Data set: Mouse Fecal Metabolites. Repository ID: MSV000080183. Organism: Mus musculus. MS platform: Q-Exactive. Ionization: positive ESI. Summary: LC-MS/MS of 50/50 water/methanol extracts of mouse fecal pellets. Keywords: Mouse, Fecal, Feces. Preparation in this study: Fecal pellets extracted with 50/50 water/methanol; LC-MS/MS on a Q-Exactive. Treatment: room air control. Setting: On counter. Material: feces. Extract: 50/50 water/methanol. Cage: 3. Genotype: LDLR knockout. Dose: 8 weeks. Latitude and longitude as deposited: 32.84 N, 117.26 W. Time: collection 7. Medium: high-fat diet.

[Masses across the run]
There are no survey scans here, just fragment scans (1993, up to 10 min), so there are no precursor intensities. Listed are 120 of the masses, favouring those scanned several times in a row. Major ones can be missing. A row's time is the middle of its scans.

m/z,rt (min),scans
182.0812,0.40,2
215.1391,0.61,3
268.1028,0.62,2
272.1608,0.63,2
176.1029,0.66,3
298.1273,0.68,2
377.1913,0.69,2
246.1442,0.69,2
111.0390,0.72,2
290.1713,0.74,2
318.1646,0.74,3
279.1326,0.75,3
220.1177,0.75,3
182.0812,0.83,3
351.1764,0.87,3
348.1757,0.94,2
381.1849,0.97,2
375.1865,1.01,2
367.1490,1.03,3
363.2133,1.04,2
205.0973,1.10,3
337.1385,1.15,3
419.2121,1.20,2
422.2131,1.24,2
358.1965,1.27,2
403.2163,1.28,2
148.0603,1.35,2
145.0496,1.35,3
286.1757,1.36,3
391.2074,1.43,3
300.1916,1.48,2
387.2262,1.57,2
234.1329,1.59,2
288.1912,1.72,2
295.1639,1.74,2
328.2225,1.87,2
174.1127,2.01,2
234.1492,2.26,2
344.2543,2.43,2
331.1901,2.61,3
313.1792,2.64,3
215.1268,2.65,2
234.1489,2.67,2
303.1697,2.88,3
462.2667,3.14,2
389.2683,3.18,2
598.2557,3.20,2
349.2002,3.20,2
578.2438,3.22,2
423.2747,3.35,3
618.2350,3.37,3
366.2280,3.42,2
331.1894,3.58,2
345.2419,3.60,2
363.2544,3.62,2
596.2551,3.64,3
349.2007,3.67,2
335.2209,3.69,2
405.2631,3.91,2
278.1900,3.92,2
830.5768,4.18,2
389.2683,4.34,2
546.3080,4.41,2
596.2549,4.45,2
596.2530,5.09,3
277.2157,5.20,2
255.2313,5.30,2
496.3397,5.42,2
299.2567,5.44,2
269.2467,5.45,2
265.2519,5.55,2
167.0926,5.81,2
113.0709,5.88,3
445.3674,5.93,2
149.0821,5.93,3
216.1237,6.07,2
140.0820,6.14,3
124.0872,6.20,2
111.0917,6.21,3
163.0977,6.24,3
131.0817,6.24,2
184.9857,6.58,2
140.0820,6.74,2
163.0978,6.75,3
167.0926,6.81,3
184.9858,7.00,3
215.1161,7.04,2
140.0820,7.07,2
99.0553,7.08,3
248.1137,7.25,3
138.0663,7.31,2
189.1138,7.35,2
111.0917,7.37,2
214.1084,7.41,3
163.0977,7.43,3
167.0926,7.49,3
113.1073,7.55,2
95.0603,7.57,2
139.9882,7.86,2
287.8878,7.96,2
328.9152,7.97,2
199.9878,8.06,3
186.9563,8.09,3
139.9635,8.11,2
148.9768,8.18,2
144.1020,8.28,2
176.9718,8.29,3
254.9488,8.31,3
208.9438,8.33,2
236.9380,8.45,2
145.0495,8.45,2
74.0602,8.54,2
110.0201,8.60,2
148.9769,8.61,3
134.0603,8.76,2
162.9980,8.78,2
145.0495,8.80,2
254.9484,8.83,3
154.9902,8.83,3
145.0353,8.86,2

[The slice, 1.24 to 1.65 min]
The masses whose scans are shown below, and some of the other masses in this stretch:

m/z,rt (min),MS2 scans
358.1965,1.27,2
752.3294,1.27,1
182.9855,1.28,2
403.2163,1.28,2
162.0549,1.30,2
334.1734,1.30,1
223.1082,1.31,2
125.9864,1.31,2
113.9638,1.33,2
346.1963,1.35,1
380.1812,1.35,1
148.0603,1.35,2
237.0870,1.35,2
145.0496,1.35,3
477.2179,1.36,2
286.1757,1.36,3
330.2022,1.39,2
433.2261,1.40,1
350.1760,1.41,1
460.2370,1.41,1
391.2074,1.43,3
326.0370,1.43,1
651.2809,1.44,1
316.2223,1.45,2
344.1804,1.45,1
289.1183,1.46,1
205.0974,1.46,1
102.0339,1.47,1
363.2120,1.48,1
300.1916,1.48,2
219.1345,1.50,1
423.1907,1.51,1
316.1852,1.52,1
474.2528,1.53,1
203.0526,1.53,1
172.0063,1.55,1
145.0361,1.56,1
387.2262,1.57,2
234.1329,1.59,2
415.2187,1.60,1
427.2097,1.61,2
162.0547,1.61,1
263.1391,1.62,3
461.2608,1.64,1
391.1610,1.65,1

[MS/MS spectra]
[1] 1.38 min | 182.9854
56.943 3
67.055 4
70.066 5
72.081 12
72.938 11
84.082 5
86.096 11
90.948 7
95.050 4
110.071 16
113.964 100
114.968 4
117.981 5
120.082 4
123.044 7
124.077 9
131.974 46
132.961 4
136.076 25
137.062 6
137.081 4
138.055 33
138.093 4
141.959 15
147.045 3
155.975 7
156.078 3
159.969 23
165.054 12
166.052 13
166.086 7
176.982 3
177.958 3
Probably not a sample metabolite as such: iron adduct ion, FeC5H7N2O2+.

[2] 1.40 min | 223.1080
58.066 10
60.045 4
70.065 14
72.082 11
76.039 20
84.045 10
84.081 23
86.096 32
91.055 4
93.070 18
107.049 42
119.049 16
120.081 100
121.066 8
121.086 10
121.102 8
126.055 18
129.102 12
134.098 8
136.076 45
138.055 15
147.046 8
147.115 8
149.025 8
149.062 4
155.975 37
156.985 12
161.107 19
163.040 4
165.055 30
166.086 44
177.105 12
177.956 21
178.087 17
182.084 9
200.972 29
[M+H]+ of C11H14N2O3; probably Glycyl-phenylalanine, NCC(=O)NC(Cc1ccccc1)C(=O)O or a near isomer. Likely class: Carboxylic acids and derivatives.
Peak formulas, by exact mass:
178.087 C10H12NO2+ (loss of CH3NO)
166.086 C9H12NO2+ (loss of C2H3NO)
165.055 C9H9O3+ (loss of C2H6N2)
161.107 C10H13N2+ (loss of CH2O3)
138.055 C7H8NO2+ (loss of C4H7NO)
136.076 C8H10NO+ (loss of C3H5NO2)
126.055 C6H8NO2+ (loss of C5H7NO)
121.102 C9H13+
120.081 C8H10N+
119.049 C8H7O+
107.049 C7H7O+
93.070 C7H9+
91.055 C7H7+
86.096 C5H12N+
84.081 C5H10N+
84.045 C4H6NO+
76.039 C2H6NO2+
72.082 C4H10N+
70.065 C4H8N+
60.045 C2H6NO+
58.066 C3H8N+

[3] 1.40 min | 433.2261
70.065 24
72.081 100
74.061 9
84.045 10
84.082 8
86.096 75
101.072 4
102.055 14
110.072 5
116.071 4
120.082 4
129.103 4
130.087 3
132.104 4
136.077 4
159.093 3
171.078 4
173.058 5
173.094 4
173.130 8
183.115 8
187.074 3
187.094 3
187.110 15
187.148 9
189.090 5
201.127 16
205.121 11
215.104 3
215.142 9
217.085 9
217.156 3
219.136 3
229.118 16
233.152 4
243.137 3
C18H33N4O8+; most likely C18H32N4O8 as [M+H]+. No structure assigned. Likely class: Polypeptides.
Peak formulas, by exact mass:
229.118 C10H17N2O4+
217.085 C13H13O3+
215.142 C15H19O+
205.121 C13H17O2+
201.127 C14H17O+
187.148 C14H19+
110.072 C5H8N3+
102.055 C4H8NO2+
86.096 C5H12N+
84.082 C5H10N+
84.045 C4H6NO+
74.061 C3H8NO+
72.081 C4H10N+
70.065 C4H8N+

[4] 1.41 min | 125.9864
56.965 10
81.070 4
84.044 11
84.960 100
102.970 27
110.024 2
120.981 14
Probably not a sample metabolite as such: calcium adduct ion, CaC3H4NO2+.

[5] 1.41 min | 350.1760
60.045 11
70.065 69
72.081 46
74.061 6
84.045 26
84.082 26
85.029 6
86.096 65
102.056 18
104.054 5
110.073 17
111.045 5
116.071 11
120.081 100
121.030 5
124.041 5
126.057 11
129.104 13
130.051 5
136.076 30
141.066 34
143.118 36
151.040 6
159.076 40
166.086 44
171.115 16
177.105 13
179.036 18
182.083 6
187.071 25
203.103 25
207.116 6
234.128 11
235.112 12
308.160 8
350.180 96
Low-mass fragments fit 120.081 C8H10N+, 116.071 C5H10NO2+, 111.045 C6H7O2+, 102.056 C4H8NO2+, 86.096 C5H12N+, 85.029 C4H5O2+, 84.082 C5H10N+, 84.045 C4H6NO+, 74.061 C3H8NO+, 72.081 C4H10N+, 70.065 C4H8N+, 60.045 C2H6NO+. Commonly read as 120.081 (phenylalanine immonium), 86.096 (leucine or isoleucine immonium), 84.082 (lysine or pipecolate immonium), though other structures fit.

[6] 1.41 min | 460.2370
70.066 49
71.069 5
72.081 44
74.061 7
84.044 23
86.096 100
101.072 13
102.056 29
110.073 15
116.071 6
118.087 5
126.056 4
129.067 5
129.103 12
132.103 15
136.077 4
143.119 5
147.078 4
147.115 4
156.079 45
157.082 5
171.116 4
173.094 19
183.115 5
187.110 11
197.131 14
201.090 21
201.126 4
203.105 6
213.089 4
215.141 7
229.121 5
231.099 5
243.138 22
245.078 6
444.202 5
C19H34N5O8+; most likely C19H33N5O8 as [M+H]+. No structure assigned.
Peak formulas, by exact mass:
245.078 C9H13N2O6+
243.138 C16H19O2+
201.090 C13H13O2+
197.131 C15H17+
187.110 C11H13N3+•
173.094 C10H11N3+•
171.116 C13H15+
143.119 C7H15N2O+
129.103 C6H13N2O+
126.056 C6H8NO2+
118.087 C5H12NO2+
116.071 C5H10NO2+
102.056 C4H8NO2+
101.072 C4H9N2O+
86.096 C5H12N+
84.044 C4H6NO+
74.061 C3H8NO+
72.081 C4H10N+
70.066 C4H8N+

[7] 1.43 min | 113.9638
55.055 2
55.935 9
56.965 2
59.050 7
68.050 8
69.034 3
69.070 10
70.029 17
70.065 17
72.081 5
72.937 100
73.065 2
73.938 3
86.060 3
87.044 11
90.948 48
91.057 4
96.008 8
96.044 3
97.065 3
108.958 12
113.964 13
Probably not a sample metabolite as such: iron adduct ion, FeC2H4NO+.

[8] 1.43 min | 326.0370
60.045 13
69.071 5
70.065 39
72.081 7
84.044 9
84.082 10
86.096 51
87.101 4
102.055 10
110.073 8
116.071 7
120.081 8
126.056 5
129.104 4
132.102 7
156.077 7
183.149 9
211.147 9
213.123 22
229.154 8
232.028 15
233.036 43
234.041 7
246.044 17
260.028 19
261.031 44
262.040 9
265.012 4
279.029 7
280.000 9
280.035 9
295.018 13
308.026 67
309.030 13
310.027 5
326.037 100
[M+H]+ of C11H11N5O3S2, probably Urothion, CSc1c(C(O)CO)sc2nc3nc(N)[nH]c(=O)c3nc12. Likely class: Pteridines and derivatives.
Possible structures for C11H11N5O3S2 [M+H]+ (probability):
Urothion, CSc1c(C(O)CO)sc2nc3nc(N)[nH]c(=O)c3nc12 (0.76)
other (0.24)
Peak formulas, by exact mass:
326.037 C11H12N5O3S2+ (precursor)
308.026 C11H10N5O2S2+ (loss of H2O)
295.018 C10H9N5O2S2+•
262.040 C10H8N5O2S+ (loss of CH4OS)
261.031 C10H7N5O2S+•
260.028 C7H10N5O2S2+ (loss of C4H2O)
246.044 C10H8N5OS+ (loss of CH4O2S)
233.036 C9H7N5OS+•
232.028 C9H6N5OS+ (loss of C2H6O2S)
120.081 C8H10N+
102.055 C4H8NO2+
84.044 C4H6NO+
70.065 C4H8N+
69.071 C5H9+
60.045 C2H6NO+

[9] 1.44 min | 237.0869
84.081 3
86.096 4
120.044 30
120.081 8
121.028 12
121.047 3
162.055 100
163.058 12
[M+H]+ of C11H12N2O4, probably 2-[(4-acetamidobenzoyl)amino]acetic acid, CC(=O)Nc1ccc(C(=O)NCC(=O)O)cc1.
Possible structures for C11H12N2O4 [M+H]+ (probability):
2-[(4-acetamidobenzoyl)amino]acetic acid, CC(=O)Nc1ccc(C(=O)NCC(=O)O)cc1 (0.73)
other (0.27)
Peak formulas, by exact mass:
162.055 C9H8NO2+ (*C(=O)c1ccc(NC(C)=O)cc1)
121.028 C7H5O2+
120.081 C8H10N+
120.044 C7H6NO+

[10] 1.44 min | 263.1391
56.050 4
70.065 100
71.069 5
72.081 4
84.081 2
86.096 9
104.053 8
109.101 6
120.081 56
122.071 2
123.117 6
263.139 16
[M+H]+ of C14H18N2O3; a weak lead is Prolylyphenylalanine, O=C(O)C(Cc1ccccc1)NC(=O)C1CCCN1 or something close to it. Likely class: Carboxylic acids and derivatives.
Peak formulas, by exact mass:
263.139 C14H19N2O3+ (precursor)
123.117 C9H15+
120.081 C8H10N+
109.101 C8H13+
86.096 C5H12N+
70.065 C4H8N+

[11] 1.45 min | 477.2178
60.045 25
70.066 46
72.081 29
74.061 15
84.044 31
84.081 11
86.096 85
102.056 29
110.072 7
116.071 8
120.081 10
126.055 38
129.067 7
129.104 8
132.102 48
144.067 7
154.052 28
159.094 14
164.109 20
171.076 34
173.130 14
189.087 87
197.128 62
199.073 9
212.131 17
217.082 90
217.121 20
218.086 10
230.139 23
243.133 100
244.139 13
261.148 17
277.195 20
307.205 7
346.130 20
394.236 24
Ion formula probably C19H33N4O10+.
Peak formulas, by exact mass:
346.130 C18H20NO6+
261.148 C16H21O3+
243.133 C11H19N2O4+
230.139 C11H20NO4+
217.121 C14H17O2+
217.082 C8H13N2O5+
212.131 C14H16N2+•
197.128 C10H17N2O2+
189.087 C7H13N2O4+
171.076 C7H11N2O3+
154.052 C10H6N2+•
132.102 C6H14NO2+
129.067 C5H9N2O2+
126.055 C6H8NO2+
120.081 C8H10N+
116.071 C5H10NO2+
102.056 C4H8NO2+
86.096 C5H12N+
84.081 C5H10N+
84.044 C4H6NO+
74.061 C3H8NO+
72.081 C4H10N+
70.066 C4H8N+
60.045 C2H6NO+

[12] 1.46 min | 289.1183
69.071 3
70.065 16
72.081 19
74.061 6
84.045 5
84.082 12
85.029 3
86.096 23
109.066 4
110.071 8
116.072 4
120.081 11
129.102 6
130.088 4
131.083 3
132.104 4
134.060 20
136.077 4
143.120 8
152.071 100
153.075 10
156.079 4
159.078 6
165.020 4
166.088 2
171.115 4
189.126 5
Ranked ion formulas (unconfirmed): C15H17N2O4+ 0.72. The first would be C15H16N2O4 as [M+H]+. Assuming C15H17N2O4+: assigned ions: 189.126 C13H17O+, 152.071 C8H10NO2+, 134.060 C8H8NO+, 120.081 C8H10N+, 86.096 C5H12N+, 84.082 C5H10N+, 84.045 C4H6NO+, 74.061 C3H8NO+, 72.081 C4H10N+, 70.065 C4H8N+.

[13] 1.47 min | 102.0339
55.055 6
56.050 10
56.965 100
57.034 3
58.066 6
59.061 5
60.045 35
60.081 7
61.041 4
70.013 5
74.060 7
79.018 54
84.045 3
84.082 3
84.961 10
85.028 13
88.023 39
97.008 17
Unassigned.

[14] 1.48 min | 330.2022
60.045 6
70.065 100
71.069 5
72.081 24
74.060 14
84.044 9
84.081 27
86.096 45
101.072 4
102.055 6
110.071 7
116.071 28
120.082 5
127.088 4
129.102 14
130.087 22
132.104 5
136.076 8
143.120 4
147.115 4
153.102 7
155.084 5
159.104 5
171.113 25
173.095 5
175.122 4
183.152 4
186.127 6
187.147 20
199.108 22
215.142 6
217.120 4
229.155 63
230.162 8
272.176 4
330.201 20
C15H28N3O5+; most likely C15H27N3O5 as [M+H]+. No structure assigned.
Possible structures for C15H27N3O5 [M+H]+ (probability):
Thr-Ile-Pro, CCC(C)C(NC(=O)C(N)C(C)O)C(=O)N1CCCC1C(=O)O (0.18)
Thr-Pro-Ile, CCC(C)C(NC(=O)C1CCCN1C(=O)C(N)C(C)O)C(=O)O (0.04)
other (0.78)
Peak formulas, by exact mass:
330.201 C15H28N3O5+ (precursor)
229.155 C11H21N2O3+
199.108 C9H15N2O3+
187.147 C14H19+
186.127 C13H16N+
175.122 C11H15N2+
171.113 C8H15N2O2+
153.102 C8H13N2O+
136.076 C8H10NO+
130.087 C6H12NO2+
129.102 C6H13N2O+
116.071 C5H10NO2+
110.071 C5H8N3+
102.055 C4H8NO2+
86.096 C5H12N+
84.081 C5H10N+
84.044 C4H6NO+
74.060 C3H8NO+
72.081 C4H10N+
70.065 C4H8N+
60.045 C2H6NO+

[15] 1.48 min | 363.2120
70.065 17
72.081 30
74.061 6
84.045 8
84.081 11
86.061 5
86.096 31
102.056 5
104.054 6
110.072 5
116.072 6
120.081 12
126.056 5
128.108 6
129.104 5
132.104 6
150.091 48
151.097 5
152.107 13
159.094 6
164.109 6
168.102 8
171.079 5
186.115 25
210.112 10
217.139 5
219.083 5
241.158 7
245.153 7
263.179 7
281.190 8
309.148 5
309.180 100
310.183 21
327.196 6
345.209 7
C16H31N2O7+; most likely C16H30N2O7 as [M+H]+. No structure assigned. Likely class: Carboxylic acids and derivatives.
Peak formulas, by exact mass:
309.180 C16H25N2O4+ (loss of 3 H2O)
186.115 C12H14N2+•
171.079 C12H11O+
168.102 C9H14NO2+
152.107 C9H14NO+
150.091 C9H12NO+
120.081 C8H10N+
86.096 C5H12N+
86.061 C4H8NO+
84.081 C5H10N+
84.045 C4H6NO+
74.061 C3H8NO+
72.081 C4H10N+
70.065 C4H8N+

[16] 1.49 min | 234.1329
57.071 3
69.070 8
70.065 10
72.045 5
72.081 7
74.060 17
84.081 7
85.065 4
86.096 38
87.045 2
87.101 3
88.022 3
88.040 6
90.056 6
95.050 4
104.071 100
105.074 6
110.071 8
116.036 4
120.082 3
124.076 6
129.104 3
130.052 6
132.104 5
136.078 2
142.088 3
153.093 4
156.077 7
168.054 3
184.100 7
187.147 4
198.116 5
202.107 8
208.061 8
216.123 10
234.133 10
[M+H]+ of C10H19NO5; best candidate, uncertain: Methyl pantothenate, COC(=O)CCNC(=O)C(O)C(C)(C)CO. Likely class: Carboxylic acids and derivatives.
Possible structures for C10H19NO5 [M+H]+ (probability):
Methyl pantothenate, COC(=O)CCNC(=O)C(O)C(C)(C)CO (0.55)
CC(CC(=O)O)NC(=O)C(O)C(C)(C)CO (0.03)
other (0.42)
Peak formulas, by exact mass:
234.133 C10H20NO5+ (precursor)
216.123 C10H18NO4+ (loss of H2O)
202.107 C9H16NO4+ (loss of CH4O)
124.076 C7H10NO+
104.071 C4H10NO2+
90.056 C3H8NO2+
88.040 C3H6NO2+
86.096 C5H12N+
85.065 C5H9O+
84.081 C5H10N+
74.060 C3H8NO+
72.081 C4H10N+
72.045 C3H6NO+
70.065 C4H8N+
69.070 C5H9+

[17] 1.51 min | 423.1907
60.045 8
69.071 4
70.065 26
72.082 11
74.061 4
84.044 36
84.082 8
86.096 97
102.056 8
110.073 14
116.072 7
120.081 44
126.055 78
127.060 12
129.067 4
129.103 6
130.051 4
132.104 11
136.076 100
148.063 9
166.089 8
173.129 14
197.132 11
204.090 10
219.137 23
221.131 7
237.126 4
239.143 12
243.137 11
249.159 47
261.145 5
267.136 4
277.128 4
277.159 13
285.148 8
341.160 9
Ranked ion formulas (unconfirmed): C24H27N2O5+ 0.60. The first would be C24H26N2O5 as [M+H]+. Assuming C24H27N2O5+: assigned product ions: 285.148 C18H21O3+, 277.159 C20H21O+, 249.159 C14H21N2O2+, 243.137 C16H19O2+, 239.143 C17H19O+, 221.131 C17H17+, 219.137 C14H19O2+, 197.132 C15H17+, 173.129 C8H17N2O2+, 136.076 C8H10NO+, 129.103 C6H13N2O+, 126.055 C6H8NO2+, 120.081 C8H10N+, 116.072 C5H10NO2+, 102.056 C4H8NO2+, 86.096 C5H12N+, 84.082 C5H10N+, 84.044 C4H6NO+, 72.082 C4H10N+, 70.065 C4H8N+, 60.045 C2H6NO+.

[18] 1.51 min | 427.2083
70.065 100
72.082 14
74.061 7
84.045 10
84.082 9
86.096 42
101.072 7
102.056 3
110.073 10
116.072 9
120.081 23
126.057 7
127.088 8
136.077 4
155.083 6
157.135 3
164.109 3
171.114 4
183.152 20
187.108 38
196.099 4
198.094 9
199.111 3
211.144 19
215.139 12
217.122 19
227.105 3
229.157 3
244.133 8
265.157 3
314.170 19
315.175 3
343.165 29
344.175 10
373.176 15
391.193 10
Neutral losses: 3 H2O to 373.176. Low-mass fragments fit 120.081 C8H10N+, 101.072 C4H9N2O+, 86.096 C5H12N+, 84.082 C5H10N+, 84.045 C4H6NO+, 74.061 C3H8NO+, 72.082 C4H10N+, 70.065 C4H8N+. Commonly read as 120.081 (phenylalanine immonium), 86.096 (leucine or isoleucine immonium), 70.065 (proline immonium), though other structures fit.

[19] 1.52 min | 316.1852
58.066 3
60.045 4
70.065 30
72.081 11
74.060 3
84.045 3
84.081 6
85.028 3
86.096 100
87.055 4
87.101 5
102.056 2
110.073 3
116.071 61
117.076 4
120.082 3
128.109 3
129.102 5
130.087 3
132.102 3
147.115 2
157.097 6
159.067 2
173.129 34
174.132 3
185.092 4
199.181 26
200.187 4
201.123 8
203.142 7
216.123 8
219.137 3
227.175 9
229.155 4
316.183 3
C14H26N3O5+; most likely C14H25N3O5 as [M+H]+. No structure assigned. Likely class: Carboxylic acids and derivatives.
Possible structures for C14H25N3O5 [M+H]+ (probability):
Ser-Ile-Pro, CCC(C)C(NC(=O)C(N)CO)C(=O)N1CCCC1C(=O)O (0.17)
Ser-Leu-Pro, CC(C)CC(NC(=O)C(N)CO)C(=O)N1CCCC1C(=O)O (0.05)
Ile-Ser-Pro, CCC(C)C(N)C(=O)NC(CO)C(=O)N1CCCC1C(=O)O (0.05)
other (0.73)
Peak formulas, by exact mass:
316.183 C14H26N3O5+ (precursor)
229.155 C11H21N2O3+ (loss of C3H5NO2)
227.175 C12H23N2O2+ (loss of C2H3NO3)
216.123 C10H18NO4+
201.123 C9H17N2O3+
199.181 C11H23N2O+
185.092 C8H13N2O3+
173.129 C8H17N2O2+
157.097 C7H13N2O2+
129.102 C6H13N2O+
116.071 C5H10NO2+
86.096 C5H12N+
84.081 C5H10N+
72.081 C4H10N+
70.065 C4H8N+
60.045 C2H6NO+

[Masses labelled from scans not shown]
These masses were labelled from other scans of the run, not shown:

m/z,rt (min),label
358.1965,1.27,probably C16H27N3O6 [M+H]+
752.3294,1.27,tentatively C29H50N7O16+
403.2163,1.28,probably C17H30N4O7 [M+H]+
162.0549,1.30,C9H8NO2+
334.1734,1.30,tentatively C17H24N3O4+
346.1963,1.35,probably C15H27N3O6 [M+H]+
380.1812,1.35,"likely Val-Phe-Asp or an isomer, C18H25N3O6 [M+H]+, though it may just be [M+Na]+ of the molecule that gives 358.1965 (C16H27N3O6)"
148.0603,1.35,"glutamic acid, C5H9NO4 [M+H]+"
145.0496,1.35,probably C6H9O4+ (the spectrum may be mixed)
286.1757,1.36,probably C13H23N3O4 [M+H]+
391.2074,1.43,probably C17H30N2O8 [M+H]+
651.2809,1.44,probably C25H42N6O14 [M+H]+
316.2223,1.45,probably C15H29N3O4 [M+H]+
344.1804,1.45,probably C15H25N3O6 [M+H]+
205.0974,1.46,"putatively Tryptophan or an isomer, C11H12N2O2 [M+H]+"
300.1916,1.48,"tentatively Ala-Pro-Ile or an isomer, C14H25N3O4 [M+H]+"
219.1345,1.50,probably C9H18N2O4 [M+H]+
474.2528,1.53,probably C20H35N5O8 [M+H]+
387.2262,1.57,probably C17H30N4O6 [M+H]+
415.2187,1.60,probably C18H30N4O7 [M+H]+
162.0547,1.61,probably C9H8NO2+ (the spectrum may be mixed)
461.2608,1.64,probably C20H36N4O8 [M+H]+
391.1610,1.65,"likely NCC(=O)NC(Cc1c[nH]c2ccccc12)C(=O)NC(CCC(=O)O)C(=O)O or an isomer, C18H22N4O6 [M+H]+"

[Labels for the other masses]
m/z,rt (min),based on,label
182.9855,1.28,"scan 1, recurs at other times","probably an iron adduct ion (perhaps background, or a peak's tail)"
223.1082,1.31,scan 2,"likely Glycyl-phenylalanine or an isomer, C11H14N2O3 [M+H]+"
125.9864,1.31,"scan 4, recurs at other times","probably a calcium adduct ion (perhaps background, or a peak's tail)"
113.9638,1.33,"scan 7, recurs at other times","probably an iron adduct ion (perhaps background, or a peak's tail)"
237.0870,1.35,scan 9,"likely 2-[(4-acetamidobenzoyl)amino]acetic acid, C11H12N2O4 [M+H]+"
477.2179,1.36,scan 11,tentatively C19H33N4O10+
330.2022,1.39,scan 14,probably C15H27N3O5 [M+H]+
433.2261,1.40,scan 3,probably C18H32N4O8 [M+H]+
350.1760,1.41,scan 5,unknown
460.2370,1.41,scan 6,probably C19H33N5O8 [M+H]+
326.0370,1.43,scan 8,"likely Urothion, C11H11N5O3S2 [M+H]+"
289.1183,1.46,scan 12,unknown
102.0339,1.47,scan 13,unknown
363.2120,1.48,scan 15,probably C16H30N2O7 [M+H]+
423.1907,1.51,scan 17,unknown
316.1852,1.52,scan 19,probably C14H25N3O5 [M+H]+
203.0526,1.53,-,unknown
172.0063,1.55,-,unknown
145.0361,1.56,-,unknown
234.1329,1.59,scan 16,"tentatively Methyl pantothenate, C10H19NO5 [M+H]+"
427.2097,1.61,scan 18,unknown
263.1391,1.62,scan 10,"tentatively Prolylyphenylalanine or an isomer, C14H18N2O3 [M+H]+"